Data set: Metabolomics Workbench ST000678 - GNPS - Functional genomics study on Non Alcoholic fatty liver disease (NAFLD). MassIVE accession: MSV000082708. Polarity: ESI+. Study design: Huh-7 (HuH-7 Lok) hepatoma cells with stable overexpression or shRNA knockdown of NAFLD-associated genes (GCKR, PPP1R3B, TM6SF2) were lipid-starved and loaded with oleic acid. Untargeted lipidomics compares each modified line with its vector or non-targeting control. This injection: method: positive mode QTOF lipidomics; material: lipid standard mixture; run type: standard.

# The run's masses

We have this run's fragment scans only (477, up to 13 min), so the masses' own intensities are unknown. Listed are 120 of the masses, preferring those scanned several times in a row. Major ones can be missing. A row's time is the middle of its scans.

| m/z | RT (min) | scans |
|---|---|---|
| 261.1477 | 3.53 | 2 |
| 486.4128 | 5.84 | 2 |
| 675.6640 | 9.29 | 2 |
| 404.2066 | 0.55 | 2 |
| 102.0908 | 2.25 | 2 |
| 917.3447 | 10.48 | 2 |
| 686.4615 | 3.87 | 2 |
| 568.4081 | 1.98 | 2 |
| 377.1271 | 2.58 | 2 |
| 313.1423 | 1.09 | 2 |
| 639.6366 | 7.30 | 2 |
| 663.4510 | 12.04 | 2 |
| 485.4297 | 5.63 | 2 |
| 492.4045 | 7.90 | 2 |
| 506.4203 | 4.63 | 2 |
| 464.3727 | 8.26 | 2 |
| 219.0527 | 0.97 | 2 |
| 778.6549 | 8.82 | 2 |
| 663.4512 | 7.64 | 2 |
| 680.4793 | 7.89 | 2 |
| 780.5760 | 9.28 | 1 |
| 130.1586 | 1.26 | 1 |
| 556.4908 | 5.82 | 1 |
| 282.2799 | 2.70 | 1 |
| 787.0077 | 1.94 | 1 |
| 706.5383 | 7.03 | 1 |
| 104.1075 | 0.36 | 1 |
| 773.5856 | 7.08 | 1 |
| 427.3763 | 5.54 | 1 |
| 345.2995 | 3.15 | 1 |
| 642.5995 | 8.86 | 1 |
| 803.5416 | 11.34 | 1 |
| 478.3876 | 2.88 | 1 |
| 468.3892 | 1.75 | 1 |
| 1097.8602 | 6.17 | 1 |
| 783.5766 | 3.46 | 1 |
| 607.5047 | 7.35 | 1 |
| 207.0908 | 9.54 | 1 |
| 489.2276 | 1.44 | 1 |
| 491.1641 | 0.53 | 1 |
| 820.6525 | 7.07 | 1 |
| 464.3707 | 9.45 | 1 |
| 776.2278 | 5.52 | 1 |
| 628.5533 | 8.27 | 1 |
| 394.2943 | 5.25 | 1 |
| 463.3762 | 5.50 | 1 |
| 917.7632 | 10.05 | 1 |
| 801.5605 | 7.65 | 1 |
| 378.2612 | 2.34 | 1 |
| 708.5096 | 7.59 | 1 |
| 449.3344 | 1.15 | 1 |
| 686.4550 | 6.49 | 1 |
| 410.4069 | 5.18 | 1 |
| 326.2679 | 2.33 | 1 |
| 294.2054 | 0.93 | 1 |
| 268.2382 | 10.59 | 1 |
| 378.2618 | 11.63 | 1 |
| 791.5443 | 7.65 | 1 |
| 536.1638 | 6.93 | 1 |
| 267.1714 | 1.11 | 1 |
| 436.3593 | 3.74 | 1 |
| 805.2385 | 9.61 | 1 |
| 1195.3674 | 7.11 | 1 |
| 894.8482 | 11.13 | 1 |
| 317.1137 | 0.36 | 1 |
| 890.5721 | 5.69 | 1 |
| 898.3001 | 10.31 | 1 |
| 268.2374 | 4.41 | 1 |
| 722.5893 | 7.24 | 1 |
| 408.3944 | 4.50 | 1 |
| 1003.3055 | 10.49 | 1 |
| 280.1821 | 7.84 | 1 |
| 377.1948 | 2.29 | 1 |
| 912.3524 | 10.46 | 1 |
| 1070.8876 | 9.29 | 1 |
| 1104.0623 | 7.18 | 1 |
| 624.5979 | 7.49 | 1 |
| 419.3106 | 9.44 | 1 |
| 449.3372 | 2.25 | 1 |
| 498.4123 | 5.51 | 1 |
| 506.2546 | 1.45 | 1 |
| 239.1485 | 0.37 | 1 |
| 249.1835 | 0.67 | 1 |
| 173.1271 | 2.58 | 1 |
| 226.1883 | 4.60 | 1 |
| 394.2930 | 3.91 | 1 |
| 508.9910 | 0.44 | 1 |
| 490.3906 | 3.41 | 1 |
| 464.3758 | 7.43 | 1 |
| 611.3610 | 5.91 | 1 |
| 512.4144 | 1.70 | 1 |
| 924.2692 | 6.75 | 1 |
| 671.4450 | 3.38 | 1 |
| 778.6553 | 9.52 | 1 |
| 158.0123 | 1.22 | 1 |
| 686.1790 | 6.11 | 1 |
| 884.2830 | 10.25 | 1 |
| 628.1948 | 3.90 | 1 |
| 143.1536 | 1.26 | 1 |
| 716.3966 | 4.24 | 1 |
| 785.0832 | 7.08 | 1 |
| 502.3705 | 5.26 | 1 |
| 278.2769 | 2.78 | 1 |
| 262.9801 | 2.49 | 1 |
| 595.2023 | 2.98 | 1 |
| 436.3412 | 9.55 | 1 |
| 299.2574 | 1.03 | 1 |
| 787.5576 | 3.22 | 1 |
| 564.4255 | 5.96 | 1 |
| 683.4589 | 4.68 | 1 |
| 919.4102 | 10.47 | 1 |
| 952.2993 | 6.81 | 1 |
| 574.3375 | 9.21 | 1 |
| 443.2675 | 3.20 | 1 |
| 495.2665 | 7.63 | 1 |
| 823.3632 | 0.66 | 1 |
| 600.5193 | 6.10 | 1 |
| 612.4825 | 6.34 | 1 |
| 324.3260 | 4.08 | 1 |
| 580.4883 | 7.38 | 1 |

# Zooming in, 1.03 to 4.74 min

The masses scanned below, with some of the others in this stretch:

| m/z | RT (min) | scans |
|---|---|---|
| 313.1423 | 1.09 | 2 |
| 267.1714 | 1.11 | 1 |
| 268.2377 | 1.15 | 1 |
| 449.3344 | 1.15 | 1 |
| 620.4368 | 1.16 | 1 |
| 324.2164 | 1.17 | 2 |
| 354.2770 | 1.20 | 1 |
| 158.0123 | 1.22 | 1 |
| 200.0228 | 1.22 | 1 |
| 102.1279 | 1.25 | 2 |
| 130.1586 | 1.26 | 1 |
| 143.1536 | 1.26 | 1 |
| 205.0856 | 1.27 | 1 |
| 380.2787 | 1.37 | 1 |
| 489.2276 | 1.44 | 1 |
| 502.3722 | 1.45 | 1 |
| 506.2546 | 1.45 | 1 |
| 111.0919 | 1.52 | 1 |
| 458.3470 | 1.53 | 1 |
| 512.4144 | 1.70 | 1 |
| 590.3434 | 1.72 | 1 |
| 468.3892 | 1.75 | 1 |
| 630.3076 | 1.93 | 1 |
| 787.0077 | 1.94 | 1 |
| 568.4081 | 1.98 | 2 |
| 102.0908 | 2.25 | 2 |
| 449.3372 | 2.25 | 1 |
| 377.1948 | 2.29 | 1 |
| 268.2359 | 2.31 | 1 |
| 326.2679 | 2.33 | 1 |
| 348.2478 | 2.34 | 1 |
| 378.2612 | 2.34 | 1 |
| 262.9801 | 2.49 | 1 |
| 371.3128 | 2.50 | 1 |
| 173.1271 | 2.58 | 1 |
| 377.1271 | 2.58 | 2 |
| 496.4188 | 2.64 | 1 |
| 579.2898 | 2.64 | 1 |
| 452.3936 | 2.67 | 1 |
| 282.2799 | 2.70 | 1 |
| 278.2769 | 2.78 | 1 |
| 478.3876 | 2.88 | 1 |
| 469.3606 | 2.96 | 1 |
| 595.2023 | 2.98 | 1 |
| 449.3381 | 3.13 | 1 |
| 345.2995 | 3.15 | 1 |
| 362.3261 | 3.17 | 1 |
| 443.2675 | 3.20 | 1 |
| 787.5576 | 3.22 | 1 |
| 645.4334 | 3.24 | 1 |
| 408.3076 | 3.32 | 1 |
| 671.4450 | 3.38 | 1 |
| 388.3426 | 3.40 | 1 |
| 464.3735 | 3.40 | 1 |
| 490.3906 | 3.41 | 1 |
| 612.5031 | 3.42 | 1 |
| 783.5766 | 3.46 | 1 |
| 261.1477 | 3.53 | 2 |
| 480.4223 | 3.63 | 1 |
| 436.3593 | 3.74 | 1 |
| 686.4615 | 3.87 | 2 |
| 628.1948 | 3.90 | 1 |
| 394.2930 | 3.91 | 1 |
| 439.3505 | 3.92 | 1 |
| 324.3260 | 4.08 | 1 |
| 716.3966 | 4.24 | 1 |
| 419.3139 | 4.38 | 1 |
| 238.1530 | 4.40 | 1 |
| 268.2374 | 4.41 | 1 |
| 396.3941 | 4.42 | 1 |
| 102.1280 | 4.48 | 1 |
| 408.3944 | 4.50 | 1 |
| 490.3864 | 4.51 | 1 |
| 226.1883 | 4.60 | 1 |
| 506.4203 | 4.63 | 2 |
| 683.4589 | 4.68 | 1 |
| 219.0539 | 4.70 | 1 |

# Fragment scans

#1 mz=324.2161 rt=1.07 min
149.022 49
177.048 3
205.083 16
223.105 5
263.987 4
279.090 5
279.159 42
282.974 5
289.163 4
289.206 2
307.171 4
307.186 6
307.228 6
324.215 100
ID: Best ion formula, uncertain: C18H30NO4+. A better scan would help confirm this. (p = 0.89).
Fragment ions:
  149.022 C8H5O3+
  279.159 C16H23O4+
  324.215 C18H30NO4+ (precursor)

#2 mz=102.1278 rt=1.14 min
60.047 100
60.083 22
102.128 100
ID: Best ion formula, uncertain: C6H16N+.

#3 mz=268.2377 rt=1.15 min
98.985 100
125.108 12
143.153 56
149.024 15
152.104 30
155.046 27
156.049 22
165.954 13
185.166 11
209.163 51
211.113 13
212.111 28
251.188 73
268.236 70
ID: Losses from the precursor: C3H9N to 209.163. Fragments with one fitting formula: 143.153 C8H19N2+, 125.108 C7H13N2+. No confident formula. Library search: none.

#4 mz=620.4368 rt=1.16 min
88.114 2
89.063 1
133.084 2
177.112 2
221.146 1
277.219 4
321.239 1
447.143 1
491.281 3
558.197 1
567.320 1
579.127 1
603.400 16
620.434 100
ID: Ion formula C32H62NO10+; adduct and structure open.

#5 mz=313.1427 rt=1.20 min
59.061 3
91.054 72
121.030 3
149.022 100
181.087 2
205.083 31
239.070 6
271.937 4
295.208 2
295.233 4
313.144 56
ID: [M+H]+ of C19H20O4; probably Benzyl butyl phthalate, CCCCOC(=O)c1ccccc1C(=O)OCc1ccccc1 or a near isomer. (p = 0.81). Class: Benzene and substituted derivatives.
Possible structures for C19H20O4 [M+H]+ (probability):
  Benzyl butyl phthalate, CCCCOC(=O)c1ccccc1C(=O)OCc1ccccc1 0.45
  none of these 0.55
Fragment ions:
  91.054 C7H7+
  149.022 C8H5O3+
  239.070 C15H11O3+
  313.144 C19H21O4+ (precursor)

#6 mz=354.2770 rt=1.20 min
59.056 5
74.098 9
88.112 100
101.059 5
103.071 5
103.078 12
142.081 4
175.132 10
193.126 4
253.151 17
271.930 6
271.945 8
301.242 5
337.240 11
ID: Fragments with one fitting formula: 88.112 C5H14N+, 74.098 C4H12N+. No confident formula. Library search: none.

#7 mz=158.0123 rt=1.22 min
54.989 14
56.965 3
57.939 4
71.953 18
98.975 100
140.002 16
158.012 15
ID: Reads as inorganic or metal-containing ion. (p = 0.80)

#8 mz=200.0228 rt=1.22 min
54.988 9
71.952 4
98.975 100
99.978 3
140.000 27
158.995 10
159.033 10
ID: Probably not a sample metabolite as such: calcium adduct ion, CaC6H10NO4+. (p = 0.80)

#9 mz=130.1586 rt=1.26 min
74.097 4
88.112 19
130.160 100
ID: Ion formula C8H20N+; adduct and structure open. (p = 1.00). Class: Organonitrogen compounds.
Fragment ions:
  74.097 C4H12N+
  88.112 C5H14N+
  130.160 C8H20N+ (precursor)

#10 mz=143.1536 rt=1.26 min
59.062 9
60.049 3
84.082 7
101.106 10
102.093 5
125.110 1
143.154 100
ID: Ion C8H19N2+, likely [M+H]+ of C8H18N2; structure open.

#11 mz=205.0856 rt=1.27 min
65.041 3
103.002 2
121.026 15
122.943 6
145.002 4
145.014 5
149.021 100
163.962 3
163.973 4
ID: [M+H-H2O]+ of C12H14O4; probably Monobutyl phthalate, CCCCOC(=O)c1ccccc1C(=O)O or a near isomer. (p = 0.81). Class: Benzene and substituted derivatives.
Possible structures for C12H14O4 [M+H-H2O]+ (probability):
  Monobutyl phthalate, CCCCOC(=O)c1ccccc1C(=O)O 0.39
  none of these 0.61
Fragment ions:
  149.021 C8H5O3+

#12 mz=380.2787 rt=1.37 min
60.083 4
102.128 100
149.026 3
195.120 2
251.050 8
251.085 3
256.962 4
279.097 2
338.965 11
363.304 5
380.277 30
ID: Fragments with one fitting formula: 102.128 C6H16N+. Formula candidates: C22H38NO4+ 0.08. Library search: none.

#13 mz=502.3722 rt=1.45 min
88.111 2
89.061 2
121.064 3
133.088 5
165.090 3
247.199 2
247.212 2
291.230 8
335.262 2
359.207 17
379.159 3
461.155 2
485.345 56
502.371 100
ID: Ion C27H52NO7+, likely [M+NH4]+ of C27H48O7; structure open. (p = 0.90). Class: Benzene and substituted derivatives.
Possible structures for C27H48O7 [M+NH4]+ (probability):
  CCCCCCC(C)(C)c1ccc(OCCOCCOCCOCCOCCOCCO)cc1 0.13
  CCCCCCCCCc1ccc(OCCOCCOCCOCCOCCOCCO)cc1 0.12
  none of these 0.75
Fragment ions:
  121.064 C8H9O+
  165.090 C10H13O2+
  359.207 C18H31O7+
  485.345 C27H49O7+
  502.371 C27H52NO7+ (precursor)

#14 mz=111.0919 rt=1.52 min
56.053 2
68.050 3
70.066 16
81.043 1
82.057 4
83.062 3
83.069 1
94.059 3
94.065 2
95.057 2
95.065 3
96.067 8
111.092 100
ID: Ion formula C6H11N2+; adduct and structure open. (p = 1.00).
Fragment ions:
  68.050 C4H6N+
  70.066 C4H8N+
  81.043 C4H5N2+
  83.062 C4H7N2+
  94.065 C6H8N+
  111.092 C6H11N2+ (precursor)

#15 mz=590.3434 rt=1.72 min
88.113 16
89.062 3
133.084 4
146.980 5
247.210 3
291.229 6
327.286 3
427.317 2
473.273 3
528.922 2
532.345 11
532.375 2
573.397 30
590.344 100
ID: Best ion formula, uncertain: C27H54NNaO9P+. Another ion of the same compound would help confirm this.

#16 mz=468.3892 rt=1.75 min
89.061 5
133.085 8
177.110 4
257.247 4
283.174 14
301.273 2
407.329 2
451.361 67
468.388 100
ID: [M+NH4]+ of C24H50O7; a weak lead is Hexaethylene glycol monododecyl ether, CCCCCCCCCCCCOCCOCCOCCOCCOCCOCCO or something close to it. (p = 0.69). Class: Organooxygen compounds.
Fragment ions:
  257.247 C16H33O2+
  283.174 C12H27O7+
  451.361 C24H51O7+
  468.388 C24H54NO7+ (precursor)

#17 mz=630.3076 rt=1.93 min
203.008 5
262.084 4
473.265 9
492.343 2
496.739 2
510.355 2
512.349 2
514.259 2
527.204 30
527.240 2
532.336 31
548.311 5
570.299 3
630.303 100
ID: Losses from the precursor: H3PO4 to 532.336. Formula candidates: C34H48NO8S+ 0.11. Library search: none.

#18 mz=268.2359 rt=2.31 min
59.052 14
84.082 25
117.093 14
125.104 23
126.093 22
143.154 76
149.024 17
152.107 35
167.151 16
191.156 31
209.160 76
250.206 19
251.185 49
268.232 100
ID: Fragments with one fitting formula: 143.154 C8H19N2+. No confident formula. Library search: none.

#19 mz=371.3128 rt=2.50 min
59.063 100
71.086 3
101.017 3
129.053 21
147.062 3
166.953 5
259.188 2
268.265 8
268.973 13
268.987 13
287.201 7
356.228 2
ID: Ion formula C22H43O4+; adduct and structure open. A better scan would help confirm this.

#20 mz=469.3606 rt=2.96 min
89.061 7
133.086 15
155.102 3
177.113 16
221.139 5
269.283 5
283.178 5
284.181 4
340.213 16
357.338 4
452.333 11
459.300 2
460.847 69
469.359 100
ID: Losses from the precursor: NH3 to 452.333. Fragments with one fitting formula: 89.061 C4H9O2+. No confident formula. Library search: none.

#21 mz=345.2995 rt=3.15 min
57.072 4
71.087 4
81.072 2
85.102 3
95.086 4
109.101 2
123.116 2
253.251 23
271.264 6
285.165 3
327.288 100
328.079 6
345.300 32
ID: Ion formula C20H41O4+; adduct and structure open. (p = 1.00). Class: Glycerolipids.
Fragment ions:
  71.087 C5H11+
  253.251 C17H33O+
  271.264 C17H35O2+
  327.288 C20H39O3+
  345.300 C20H41O4+ (precursor)

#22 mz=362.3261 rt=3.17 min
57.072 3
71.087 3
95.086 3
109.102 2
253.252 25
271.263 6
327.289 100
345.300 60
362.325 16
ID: Likely the lipid MG 17:0 (C20H40O4, [M+NH4]+). (p = 0.83).
Fragment ions:
  253.252 C17H33O+
  271.263 C17H35O2+
  327.289 C20H39O3+
  345.300 C20H41O4+
  362.325 C20H44NO4+ (precursor)

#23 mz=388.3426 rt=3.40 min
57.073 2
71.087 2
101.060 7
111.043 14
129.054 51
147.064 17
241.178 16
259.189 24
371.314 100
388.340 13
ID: [M+NH4]+ of C22H42O4, probably Di(2-ethylhexyl) adipate, CCCCC(CC)COC(=O)CCCCC(=O)OCC(CC)CCCC. (p = 0.85). Class: Fatty Acyls.
Possible structures for C22H42O4 [M+NH4]+ (probability):
  Di(2-ethylhexyl) adipate, CCCCC(CC)COC(=O)CCCCC(=O)OCC(CC)CCCC 0.85
  Dioctyl adipate, CCCCCCCCOC(=O)CCCCC(=O)OCCCCCCCC 0.07
  none of these 0.08
Fragment ions:
  101.060 C5H9O2+
  111.043 C6H7O2+
  129.054 C6H9O3+
  147.064 C6H11O4+
  259.189 C14H27O4+ (*OC(=O)CCCCC(=O)OCC(CC)CCCC)
  371.314 C22H43O4+
  388.340 C22H46NO4+ (precursor)

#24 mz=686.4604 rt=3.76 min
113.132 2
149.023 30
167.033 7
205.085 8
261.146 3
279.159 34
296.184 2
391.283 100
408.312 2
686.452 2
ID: Best ion formula, uncertain: C40H64NO8+. Another ion of the same compound would help confirm this. (p = 0.74).
Fragment ions:
  149.023 C8H5O3+
  167.033 C8H7O4+
  205.085 C12H13O3+
  279.159 C16H23O4+
  391.283 C24H39O4+

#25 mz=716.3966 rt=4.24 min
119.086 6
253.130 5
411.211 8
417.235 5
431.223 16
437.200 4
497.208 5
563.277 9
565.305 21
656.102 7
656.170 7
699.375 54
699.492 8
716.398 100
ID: Losses from the precursor: NH3 to 699.375. Formula candidates: C39H58NO11+ 0.17. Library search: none.

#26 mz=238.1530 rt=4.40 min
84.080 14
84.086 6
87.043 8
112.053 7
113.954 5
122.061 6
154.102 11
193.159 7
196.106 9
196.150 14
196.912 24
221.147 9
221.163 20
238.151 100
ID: Losses from the precursor: C3H6 to 196.106. Fragments with one fitting formula: 87.043 C4H7O2+, 84.080 C5H10N+. No confident formula. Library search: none.

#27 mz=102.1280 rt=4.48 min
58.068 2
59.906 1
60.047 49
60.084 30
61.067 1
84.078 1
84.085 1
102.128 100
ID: Best ion formula, uncertain: C6H16N+.

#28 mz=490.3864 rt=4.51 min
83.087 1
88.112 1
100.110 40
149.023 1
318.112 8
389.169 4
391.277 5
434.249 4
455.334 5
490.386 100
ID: Fragments with one fitting formula: 100.110 C6H14N+. Formula candidates: C30H52NO4+ 0.29. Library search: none.

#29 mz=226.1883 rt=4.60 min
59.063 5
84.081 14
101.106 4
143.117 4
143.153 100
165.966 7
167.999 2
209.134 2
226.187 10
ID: Fragments with one fitting formula: 143.153 C8H19N2+. Formula candidates: C12H24N3O+ 0.09. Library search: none.

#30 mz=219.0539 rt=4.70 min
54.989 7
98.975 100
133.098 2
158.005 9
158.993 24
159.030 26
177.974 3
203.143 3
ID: Reads as metal adduct ion. (p = 0.60)

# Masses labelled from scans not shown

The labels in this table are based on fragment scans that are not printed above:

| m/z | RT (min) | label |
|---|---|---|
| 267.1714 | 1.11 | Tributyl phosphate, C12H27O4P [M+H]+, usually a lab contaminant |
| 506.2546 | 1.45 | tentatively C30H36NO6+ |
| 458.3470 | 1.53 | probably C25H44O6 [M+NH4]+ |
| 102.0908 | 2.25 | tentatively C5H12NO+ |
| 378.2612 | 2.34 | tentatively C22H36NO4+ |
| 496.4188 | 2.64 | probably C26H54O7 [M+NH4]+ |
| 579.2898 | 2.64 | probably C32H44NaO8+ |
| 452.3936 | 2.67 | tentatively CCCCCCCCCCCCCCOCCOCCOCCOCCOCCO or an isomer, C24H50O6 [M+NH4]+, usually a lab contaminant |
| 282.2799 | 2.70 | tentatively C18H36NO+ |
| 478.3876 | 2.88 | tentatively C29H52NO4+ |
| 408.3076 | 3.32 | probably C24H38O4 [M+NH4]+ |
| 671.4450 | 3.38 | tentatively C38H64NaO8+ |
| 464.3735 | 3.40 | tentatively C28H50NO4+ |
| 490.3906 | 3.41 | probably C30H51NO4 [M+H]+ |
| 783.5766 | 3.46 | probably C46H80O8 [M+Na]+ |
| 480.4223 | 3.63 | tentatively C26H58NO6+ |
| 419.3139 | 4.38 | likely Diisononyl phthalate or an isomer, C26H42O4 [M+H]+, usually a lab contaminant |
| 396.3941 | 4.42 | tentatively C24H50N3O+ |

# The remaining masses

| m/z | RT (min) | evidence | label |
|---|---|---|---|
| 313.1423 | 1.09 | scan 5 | likely Benzyl butyl phthalate or an isomer, C19H20O4 [M+H]+, usually a lab contaminant |
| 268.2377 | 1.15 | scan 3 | unlabelled |
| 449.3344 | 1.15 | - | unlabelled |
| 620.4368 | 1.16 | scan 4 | probably C32H62NO10+ |
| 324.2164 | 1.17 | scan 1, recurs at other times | tentatively C18H30NO4+ (perhaps background, or a peak's tail) |
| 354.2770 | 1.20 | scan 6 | unlabelled |
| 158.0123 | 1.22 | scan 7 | probably an inorganic or metal-containing ion |
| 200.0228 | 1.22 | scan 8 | probably a calcium adduct ion |
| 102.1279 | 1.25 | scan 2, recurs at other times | tentatively C6H16N+ (perhaps background, or a peak's tail) |
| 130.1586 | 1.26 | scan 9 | C8H20N+ |
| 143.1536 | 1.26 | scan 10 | probably C8H18N2 [M+H]+ |
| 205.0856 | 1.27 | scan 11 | likely Monobutyl phthalate or an isomer, C12H14O4 [M+H-H2O]+, usually a lab contaminant |
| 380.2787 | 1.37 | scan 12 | unlabelled |
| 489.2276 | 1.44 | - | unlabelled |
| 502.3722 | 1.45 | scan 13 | probably C27H48O7 [M+NH4]+ |
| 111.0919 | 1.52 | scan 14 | C6H11N2+ |
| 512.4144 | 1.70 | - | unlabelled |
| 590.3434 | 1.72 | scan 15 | tentatively C27H54NNaO9P+ |
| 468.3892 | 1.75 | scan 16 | tentatively Hexaethylene glycol monododecyl ether or an isomer, C24H50O7 [M+NH4]+, usually a lab contaminant |
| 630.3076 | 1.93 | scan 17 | unlabelled |
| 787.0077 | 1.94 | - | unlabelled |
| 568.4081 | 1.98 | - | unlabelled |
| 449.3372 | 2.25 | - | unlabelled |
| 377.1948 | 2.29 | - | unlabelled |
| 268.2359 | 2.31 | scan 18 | unlabelled |
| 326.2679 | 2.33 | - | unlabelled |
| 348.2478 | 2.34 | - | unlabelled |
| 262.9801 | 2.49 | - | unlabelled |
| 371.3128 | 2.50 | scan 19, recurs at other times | probably C22H43O4+ (perhaps background, or a peak's tail) |
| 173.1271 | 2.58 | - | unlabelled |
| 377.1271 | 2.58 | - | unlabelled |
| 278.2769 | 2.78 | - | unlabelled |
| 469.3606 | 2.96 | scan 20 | unlabelled |
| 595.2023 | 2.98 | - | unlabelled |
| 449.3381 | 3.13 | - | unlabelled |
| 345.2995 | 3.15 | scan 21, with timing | probably [M+H]+ of the molecule that gives 362.3261 (likely MG 17:0) |
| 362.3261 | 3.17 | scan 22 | likely MG 17:0, C20H40O4 [M+NH4]+ |
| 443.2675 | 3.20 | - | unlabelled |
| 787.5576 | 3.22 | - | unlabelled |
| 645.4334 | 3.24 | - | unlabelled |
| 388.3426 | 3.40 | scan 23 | likely Di(2-ethylhexyl) adipate, C22H42O4 [M+NH4]+, usually a lab contaminant |
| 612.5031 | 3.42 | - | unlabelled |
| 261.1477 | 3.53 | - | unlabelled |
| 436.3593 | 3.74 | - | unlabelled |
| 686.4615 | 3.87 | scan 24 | tentatively C40H64NO8+ |
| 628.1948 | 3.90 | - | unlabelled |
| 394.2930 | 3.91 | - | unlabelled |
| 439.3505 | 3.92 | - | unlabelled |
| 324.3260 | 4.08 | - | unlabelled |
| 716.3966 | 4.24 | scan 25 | unlabelled |
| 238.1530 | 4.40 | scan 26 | unlabelled |
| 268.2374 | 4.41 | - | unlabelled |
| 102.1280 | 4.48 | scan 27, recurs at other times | tentatively C6H16N+ (perhaps background, or a peak's tail) |
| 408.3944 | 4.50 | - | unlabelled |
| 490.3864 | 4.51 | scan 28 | unlabelled |
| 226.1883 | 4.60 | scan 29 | unlabelled |
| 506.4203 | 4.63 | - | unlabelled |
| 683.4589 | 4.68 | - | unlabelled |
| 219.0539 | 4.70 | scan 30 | probably a metal adduct ion |

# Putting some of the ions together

- At 3.17 min, 2 masses probably come from one molecule, likely MG 17:0 (C20H40O4): 362.3261 [M+NH4]+ and 345.2995 [M+H]+.